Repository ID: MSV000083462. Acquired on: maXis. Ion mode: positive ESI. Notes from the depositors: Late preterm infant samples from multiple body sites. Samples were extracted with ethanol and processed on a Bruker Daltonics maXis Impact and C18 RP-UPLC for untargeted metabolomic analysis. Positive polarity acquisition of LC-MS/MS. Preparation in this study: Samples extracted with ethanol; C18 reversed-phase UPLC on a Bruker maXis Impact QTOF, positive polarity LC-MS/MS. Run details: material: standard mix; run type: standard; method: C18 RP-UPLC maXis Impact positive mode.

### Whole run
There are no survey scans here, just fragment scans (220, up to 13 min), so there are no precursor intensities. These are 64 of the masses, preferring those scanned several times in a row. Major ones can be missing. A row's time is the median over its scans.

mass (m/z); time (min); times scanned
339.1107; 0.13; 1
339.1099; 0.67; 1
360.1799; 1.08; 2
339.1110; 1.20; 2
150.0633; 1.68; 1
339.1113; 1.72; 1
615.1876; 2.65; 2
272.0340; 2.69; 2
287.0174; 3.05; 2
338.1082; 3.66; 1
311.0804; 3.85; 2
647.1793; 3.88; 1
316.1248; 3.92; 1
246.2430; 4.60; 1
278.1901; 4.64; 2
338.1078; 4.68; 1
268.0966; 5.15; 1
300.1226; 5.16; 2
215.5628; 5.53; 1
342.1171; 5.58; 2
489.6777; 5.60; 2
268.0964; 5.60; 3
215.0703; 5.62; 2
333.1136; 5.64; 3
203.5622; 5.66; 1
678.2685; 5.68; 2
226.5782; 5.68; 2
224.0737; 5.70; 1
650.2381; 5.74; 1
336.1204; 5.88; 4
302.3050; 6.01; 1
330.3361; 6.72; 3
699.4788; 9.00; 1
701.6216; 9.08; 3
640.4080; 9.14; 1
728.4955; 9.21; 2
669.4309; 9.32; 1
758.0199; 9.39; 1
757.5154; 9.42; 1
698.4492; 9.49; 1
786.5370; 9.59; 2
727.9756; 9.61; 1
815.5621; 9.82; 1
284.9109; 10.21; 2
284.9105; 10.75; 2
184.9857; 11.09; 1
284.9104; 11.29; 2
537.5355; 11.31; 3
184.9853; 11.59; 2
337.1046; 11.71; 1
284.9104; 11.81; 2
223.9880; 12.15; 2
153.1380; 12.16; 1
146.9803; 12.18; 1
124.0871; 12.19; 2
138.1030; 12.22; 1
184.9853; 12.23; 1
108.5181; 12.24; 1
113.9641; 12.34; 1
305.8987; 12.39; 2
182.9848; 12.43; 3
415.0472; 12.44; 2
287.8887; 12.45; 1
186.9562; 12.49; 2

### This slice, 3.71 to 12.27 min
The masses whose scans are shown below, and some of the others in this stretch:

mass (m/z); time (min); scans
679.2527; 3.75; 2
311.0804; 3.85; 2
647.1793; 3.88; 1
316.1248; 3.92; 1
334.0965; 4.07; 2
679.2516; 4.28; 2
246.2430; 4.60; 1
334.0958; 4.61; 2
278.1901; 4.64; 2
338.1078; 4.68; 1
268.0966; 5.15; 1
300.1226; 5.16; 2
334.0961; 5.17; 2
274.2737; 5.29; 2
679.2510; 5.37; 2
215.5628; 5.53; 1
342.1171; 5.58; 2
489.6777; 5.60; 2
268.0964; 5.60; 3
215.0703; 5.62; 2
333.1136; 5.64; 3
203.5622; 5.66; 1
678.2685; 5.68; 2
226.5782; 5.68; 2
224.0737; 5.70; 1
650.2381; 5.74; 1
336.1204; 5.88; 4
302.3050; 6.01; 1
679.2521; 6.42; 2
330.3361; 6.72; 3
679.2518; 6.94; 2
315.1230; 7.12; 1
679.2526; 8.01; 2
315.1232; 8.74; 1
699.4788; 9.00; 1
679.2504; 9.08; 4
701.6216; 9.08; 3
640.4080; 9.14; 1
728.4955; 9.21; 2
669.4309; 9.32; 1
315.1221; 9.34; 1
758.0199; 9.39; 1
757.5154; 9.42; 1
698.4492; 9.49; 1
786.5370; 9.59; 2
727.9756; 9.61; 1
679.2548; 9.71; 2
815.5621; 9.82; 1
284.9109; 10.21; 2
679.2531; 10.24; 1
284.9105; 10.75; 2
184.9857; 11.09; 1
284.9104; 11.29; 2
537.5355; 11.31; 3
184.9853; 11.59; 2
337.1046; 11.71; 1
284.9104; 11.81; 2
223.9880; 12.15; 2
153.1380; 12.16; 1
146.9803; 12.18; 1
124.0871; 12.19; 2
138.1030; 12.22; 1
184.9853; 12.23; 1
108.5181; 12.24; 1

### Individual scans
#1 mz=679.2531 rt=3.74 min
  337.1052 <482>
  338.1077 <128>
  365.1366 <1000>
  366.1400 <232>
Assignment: Tentative composition C38H40NaO10+. Another ion of the same compound would help confirm this.

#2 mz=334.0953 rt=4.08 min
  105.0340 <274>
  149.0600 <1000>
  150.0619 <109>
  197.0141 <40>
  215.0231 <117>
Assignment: Formula candidates: C15H17N3O4P+, score 0.10. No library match.

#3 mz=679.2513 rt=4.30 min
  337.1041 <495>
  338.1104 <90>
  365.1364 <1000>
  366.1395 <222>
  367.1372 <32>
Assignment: Formula candidates: C40H39O10+, score 0.11. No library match.

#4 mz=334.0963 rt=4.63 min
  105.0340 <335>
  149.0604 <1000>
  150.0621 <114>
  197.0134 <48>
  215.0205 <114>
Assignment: Formula: undetermined. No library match.

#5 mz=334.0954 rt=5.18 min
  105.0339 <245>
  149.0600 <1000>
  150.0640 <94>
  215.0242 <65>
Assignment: Formula: undetermined. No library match.

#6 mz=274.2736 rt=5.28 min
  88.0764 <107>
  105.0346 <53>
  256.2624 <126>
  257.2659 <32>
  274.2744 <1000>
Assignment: Mass differences fit H2O to 256.2624. Fragments: 256.2624 C16H34NO+, 88.0764 C4H10NO+. C16H36NO2+; most likely C16H35NO2 as [M+H]+. No structure assigned.
Candidates for C16H35NO2 [M+H]+, with the chance of each: Lauryldiethanolamine, CCCCCCCCCCCCN(CCO)CCO (0.34) | something else (0.66)

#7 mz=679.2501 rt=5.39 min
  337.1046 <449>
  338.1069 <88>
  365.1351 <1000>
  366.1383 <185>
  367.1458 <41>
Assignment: Formula candidates: C29H43O18+, score 0.08. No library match.

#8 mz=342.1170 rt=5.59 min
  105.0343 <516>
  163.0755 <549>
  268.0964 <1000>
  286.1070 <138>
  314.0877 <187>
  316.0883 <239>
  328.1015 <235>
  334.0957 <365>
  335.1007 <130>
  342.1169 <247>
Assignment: Mass differences fit C2H4 to 314.0877. Formula candidates: C15H20NO8+, score 0.27. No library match.

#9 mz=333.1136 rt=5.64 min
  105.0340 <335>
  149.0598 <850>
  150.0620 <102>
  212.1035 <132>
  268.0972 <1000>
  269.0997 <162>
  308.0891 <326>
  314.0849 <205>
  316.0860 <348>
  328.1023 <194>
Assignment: Reads as calcium adduct ion (CaC15H21N2O4+).

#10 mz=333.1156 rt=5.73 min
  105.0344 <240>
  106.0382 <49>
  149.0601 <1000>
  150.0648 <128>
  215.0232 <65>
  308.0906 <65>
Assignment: Reads as calcium adduct ion (CaC15H21N2O4+).

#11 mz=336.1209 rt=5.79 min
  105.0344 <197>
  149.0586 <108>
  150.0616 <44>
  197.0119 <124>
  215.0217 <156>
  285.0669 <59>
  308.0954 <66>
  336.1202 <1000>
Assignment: Tentative composition C18H19NNaO4+.
Candidates for C18H19NO4 [M+Na]+, with the chance of each: Coumarin 314, CCOC(=O)c1cc2cc3c4c(c2oc1=O)CCCN4CCC3 (0.20) | something else (0.80)

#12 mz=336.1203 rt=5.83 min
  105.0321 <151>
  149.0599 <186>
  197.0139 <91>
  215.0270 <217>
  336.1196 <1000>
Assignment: Tentative composition C18H19NNaO4+.

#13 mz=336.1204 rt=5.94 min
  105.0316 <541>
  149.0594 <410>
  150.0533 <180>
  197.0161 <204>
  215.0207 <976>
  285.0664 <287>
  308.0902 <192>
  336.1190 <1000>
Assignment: Mass differences fit C2H4 to 308.0902. Fragment formulas: 308.0902 C16H15NNaO4+, 105.0316 C5H6NaO+. Tentative composition C18H19NNaO4+.
Candidates for C18H19NO4 [M+Na]+, with the chance of each: Coumarin 314, CCOC(=O)c1cc2cc3c4c(c2oc1=O)CCCN4CCC3 (0.20) | something else (0.80)

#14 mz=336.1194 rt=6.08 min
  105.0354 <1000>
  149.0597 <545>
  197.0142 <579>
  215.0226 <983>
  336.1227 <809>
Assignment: Tentative composition C18H19NNaO4+.

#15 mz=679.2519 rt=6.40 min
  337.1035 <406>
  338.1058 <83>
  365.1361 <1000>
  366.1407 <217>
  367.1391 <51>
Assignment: C38H40NaO10+; most likely C19H20O5 as [2M+Na]+. No structure assigned. Another ion of the same compound would help confirm this.

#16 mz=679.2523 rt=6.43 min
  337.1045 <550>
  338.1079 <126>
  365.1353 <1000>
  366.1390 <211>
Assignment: Tentatively 2-(2-benzoyloxyethoxy)ethyl 4-methylbenzoate, Cc1ccc(C(=O)OCCOCCOC(=O)c2ccccc2)cc1 (C19H20O5, [2M+Na]+). Likely class: Benzene and substituted derivatives. Another ion of the same compound would help confirm this.

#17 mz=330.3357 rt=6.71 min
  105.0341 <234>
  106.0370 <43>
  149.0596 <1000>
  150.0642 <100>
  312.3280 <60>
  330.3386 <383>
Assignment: The ion is C20H44NO2+.

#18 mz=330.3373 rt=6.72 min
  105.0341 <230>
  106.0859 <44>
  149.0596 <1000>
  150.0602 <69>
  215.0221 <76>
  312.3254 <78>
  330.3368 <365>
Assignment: The ion is C20H44NO2+.

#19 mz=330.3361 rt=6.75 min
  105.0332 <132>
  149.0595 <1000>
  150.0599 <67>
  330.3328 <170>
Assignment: The ion is C20H44NO2+.

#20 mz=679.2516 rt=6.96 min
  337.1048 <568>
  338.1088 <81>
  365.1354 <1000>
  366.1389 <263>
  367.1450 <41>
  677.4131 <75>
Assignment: Formula candidates: C40H39O10+, score 0.12. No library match.

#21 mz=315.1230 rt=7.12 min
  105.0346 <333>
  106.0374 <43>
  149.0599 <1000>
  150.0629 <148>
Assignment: [M+H]+ of C18H18O5; probably Diethylene glycol dibenzoate, O=C(OCCOCCOC(=O)c1ccccc1)c1ccccc1 or a near isomer.
Candidates for C18H18O5 [M+H]+, with the chance of each: Diethylene glycol dibenzoate, O=C(OCCOCCOC(=O)c1ccccc1)c1ccccc1 (0.42) | something else (0.58)

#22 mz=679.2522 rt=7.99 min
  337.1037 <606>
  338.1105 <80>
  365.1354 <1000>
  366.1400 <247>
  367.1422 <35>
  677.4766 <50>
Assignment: Formula candidates: C40H39O10+, score 0.10. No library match.

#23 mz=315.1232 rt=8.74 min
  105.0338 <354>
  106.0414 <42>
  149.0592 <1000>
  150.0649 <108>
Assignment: [M+H]+ of C18H18O5; probably Diethylene glycol dibenzoate, O=C(OCCOCCOC(=O)c1ccccc1)c1ccccc1 or a near isomer.
Candidates for C18H18O5 [M+H]+, with the chance of each: Diethylene glycol dibenzoate, O=C(OCCOCCOC(=O)c1ccccc1)c1ccccc1 (0.42) | something else (0.58)

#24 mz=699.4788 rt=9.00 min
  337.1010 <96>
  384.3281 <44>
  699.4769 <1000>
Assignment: Tentative composition C38H69NO8P+. What was isolated is the M+1 isotope of that ion.

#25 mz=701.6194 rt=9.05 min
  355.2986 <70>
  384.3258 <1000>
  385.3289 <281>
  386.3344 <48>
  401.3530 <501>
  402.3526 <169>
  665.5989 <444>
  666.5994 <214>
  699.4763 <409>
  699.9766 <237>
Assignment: Mass differences fit 2 H2O to 665.5989. Tentative composition C44H81N2O4+. Likely class: Fatty Acyls.
Candidates for C44H80N2O4 [M+H]+, with the chance of each: CCCCCCC(O)CCCCCCCCCCC(=O)NCc1cccc(CNC(=O)CCCCCCCCCCC(O)CCCCCC)c1 (0.28) | CCCCCCC(O)CCCCCCCCCCC(=O)NCc1ccc(CNC(=O)CCCCCCCCCCC(O)CCCCCC)cc1 (0.17) | CCCCCCCC(O)CCCCCCCCCC(=O)NCc1cccc(CNC(=O)CCCCCCCCCC(O)CCCCCCC)c1 (0.03) | something else (0.52)

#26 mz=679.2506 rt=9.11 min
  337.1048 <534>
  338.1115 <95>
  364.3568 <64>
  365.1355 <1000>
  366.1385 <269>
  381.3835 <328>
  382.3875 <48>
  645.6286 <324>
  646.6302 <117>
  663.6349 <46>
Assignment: Formula: undetermined. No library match.

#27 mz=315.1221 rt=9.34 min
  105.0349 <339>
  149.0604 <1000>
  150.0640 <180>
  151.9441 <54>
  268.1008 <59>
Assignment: Likely Diethylene glycol dibenzoate, O=C(OCCOCCOC(=O)c1ccccc1)c1ccccc1 (C18H18O5, [M+H]+). This scan alone may not settle the call.
Candidates for C18H18O5 [M+H]+, with the chance of each: Diethylene glycol dibenzoate, O=C(OCCOCCOC(=O)c1ccccc1)c1ccccc1 (0.75) | something else (0.25)

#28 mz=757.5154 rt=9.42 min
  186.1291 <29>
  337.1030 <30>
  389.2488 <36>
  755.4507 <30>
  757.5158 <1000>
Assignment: Tentative composition C43H75NaO7P+. Another ion of the same compound would help confirm this.

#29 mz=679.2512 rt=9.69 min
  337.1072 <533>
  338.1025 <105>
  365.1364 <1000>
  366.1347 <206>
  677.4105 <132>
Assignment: Formula candidates: C40H39O10+, score 0.09. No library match.

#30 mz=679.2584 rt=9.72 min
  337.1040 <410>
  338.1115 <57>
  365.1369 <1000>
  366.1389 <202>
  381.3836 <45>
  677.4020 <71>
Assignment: Formula candidates: C33H43O15+, score 0.31; C40H39O10+, score 0.14. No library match.

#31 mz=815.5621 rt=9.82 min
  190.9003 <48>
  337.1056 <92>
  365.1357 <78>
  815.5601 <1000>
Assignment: Tentative composition C46H81NaO8P+. Another ion of the same compound would help confirm this.

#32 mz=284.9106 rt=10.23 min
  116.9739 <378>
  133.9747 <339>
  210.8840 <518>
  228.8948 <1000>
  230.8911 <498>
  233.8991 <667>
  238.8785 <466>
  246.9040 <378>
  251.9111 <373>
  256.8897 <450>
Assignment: Likely inorganic or metal-containing ion.

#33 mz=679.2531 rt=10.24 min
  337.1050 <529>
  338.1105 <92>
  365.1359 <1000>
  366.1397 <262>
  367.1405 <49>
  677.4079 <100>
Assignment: Formula candidates: C40H39O10+, score 0.12. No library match.

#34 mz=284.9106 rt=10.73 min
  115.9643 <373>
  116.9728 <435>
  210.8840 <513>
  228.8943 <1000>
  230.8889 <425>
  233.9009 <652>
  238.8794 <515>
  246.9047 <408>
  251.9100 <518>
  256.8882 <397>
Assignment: Likely inorganic or metal-containing ion.

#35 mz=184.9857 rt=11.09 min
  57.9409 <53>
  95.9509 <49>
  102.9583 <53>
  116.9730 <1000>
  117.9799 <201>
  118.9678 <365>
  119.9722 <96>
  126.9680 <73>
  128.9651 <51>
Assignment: Likely inorganic or metal-containing ion.

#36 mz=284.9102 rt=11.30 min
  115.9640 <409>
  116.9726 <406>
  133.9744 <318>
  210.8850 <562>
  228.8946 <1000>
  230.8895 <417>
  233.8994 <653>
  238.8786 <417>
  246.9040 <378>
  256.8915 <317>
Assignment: Likely inorganic or metal-containing ion.

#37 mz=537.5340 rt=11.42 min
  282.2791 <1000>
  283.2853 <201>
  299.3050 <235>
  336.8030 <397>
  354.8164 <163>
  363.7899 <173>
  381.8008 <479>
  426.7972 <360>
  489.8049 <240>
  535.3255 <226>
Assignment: Tentatively N-[2-(hexadecanoylamino)ethyl]hexadecanamide, CCCCCCCCCCCCCCCC(=O)NCCNC(=O)CCCCCCCCCCCCCCC or a related isomer (C34H68N2O2, [M+H]+). Much of the strong signal is not assigned to this ion.

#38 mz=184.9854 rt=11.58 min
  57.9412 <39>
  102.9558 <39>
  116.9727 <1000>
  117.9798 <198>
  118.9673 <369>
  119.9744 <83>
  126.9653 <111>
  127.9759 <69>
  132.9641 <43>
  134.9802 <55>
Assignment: Likely inorganic or metal-containing ion.

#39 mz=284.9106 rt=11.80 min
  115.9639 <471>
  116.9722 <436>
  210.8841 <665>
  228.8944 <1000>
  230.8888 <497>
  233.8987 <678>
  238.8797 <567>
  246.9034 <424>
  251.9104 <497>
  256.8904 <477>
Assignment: Likely inorganic or metal-containing ion.

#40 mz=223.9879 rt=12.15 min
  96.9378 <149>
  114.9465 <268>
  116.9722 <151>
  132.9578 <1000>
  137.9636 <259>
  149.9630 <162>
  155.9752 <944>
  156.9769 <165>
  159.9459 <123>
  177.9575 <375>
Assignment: Likely inorganic or metal-containing ion.

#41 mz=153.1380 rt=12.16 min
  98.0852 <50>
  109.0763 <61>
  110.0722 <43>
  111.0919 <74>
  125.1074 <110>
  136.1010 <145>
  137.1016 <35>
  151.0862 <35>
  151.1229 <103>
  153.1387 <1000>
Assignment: Mass differences fit C2H4 to 125.1074, C3H6 to 111.0919. Assigned ions: 125.1074 C7H13N2+, 111.0919 C6H11N2+, 109.0763 C6H9N2+. The ion is C9H17N2+.

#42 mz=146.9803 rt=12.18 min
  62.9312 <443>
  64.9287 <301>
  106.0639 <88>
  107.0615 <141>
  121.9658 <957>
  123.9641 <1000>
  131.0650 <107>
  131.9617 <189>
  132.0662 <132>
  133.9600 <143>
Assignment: Likely inorganic or metal-containing ion.

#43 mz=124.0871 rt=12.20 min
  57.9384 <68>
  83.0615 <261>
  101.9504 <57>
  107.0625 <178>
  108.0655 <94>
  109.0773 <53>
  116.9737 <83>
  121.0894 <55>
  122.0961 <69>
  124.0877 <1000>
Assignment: The ion is C6H10N3+. This scan alone may not settle the call.

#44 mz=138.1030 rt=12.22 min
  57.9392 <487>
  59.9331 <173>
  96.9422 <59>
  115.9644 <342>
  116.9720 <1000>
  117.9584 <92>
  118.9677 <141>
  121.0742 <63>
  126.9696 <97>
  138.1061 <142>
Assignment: Likely inorganic or metal-containing ion.

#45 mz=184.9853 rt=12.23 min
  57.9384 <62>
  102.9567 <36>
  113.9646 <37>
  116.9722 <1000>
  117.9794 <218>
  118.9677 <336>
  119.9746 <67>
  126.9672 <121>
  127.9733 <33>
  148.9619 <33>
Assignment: Likely inorganic or metal-containing ion.

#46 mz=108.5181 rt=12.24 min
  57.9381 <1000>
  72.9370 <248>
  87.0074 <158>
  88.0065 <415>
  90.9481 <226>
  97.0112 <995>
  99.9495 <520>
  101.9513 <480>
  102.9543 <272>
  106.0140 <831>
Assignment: Likely inorganic or metal-containing ion. This scan alone may not settle the call.

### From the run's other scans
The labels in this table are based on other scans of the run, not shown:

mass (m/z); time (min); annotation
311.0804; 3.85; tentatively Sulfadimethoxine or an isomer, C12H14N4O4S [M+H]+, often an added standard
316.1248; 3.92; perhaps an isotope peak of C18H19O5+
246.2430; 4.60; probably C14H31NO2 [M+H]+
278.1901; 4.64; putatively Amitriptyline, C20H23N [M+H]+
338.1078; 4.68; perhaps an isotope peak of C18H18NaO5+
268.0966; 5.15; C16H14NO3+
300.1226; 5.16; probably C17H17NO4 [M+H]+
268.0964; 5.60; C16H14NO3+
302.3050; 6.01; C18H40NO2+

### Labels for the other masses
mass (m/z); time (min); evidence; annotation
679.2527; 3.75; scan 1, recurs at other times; tentatively C38H40NaO10+ (perhaps background, or a peak's tail)
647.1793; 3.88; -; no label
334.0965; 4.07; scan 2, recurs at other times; no label (perhaps background, or a peak's tail)
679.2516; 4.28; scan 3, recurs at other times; no label (perhaps background, or a peak's tail)
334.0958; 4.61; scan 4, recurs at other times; no label (perhaps background, or a peak's tail)
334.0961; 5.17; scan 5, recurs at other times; no label (perhaps background, or a peak's tail)
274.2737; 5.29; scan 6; probably C16H35NO2 [M+H]+
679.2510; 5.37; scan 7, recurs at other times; no label (perhaps background, or a peak's tail)
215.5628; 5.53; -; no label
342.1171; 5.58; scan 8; no label
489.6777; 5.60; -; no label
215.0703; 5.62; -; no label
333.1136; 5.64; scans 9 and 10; probably a calcium adduct ion
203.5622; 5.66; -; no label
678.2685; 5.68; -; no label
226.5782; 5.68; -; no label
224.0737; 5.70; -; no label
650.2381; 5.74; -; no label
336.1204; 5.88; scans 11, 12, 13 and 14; tentatively C18H19NNaO4+
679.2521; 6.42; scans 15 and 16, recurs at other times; tentatively 2-(2-benzoyloxyethoxy)ethyl 4-methylbenzoate, C19H20O5 [2M+Na]+, usually a lab contaminant (perhaps background, or a peak's tail)
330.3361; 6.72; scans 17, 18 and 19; probably C20H44NO2+
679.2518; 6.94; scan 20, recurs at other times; no label (perhaps background, or a peak's tail)
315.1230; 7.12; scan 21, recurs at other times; likely Diethylene glycol dibenzoate or an isomer, C18H18O5 [M+H]+, usually a lab contaminant (perhaps background, or a peak's tail)
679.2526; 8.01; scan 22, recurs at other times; no label (perhaps background, or a peak's tail)
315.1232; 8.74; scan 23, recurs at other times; likely Diethylene glycol dibenzoate or an isomer, C18H18O5 [M+H]+, usually a lab contaminant (perhaps background, or a peak's tail)
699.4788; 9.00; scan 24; perhaps an isotope peak of C38H69NO8P+
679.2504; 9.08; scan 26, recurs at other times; no label (perhaps background, or a peak's tail)
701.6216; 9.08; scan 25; tentatively C44H81N2O4+
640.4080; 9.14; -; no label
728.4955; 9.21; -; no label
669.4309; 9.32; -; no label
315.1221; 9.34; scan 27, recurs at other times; likely Diethylene glycol dibenzoate, C18H18O5 [M+H]+, usually a lab contaminant (perhaps background, or a peak's tail)
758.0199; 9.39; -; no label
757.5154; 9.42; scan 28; tentatively C43H75NaO7P+
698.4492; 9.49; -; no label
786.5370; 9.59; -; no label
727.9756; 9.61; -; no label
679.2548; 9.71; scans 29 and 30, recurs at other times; no label (perhaps background, or a peak's tail)
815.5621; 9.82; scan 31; tentatively C46H81NaO8P+
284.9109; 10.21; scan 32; probably an inorganic or metal-containing ion
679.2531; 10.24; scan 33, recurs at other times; no label (perhaps background, or a peak's tail)
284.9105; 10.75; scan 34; probably an inorganic or metal-containing ion
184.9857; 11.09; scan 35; probably an inorganic or metal-containing ion
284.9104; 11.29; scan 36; probably an inorganic or metal-containing ion
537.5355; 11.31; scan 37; tentatively N-[2-(hexadecanoylamino)ethyl]hexadecanamide or an isomer, C34H68N2O2 [M+H]+ (the spectrum may be mixed), usually a lab contaminant
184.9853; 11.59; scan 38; probably an inorganic or metal-containing ion
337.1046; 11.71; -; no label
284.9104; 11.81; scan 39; probably an inorganic or metal-containing ion
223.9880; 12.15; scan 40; probably an inorganic or metal-containing ion
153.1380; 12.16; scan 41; probably C9H17N2+
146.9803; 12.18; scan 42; probably an inorganic or metal-containing ion
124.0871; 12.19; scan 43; probably C6H10N3+
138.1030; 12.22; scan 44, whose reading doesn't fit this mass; no label
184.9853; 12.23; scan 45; probably an inorganic or metal-containing ion
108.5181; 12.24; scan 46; probably an inorganic or metal-containing ion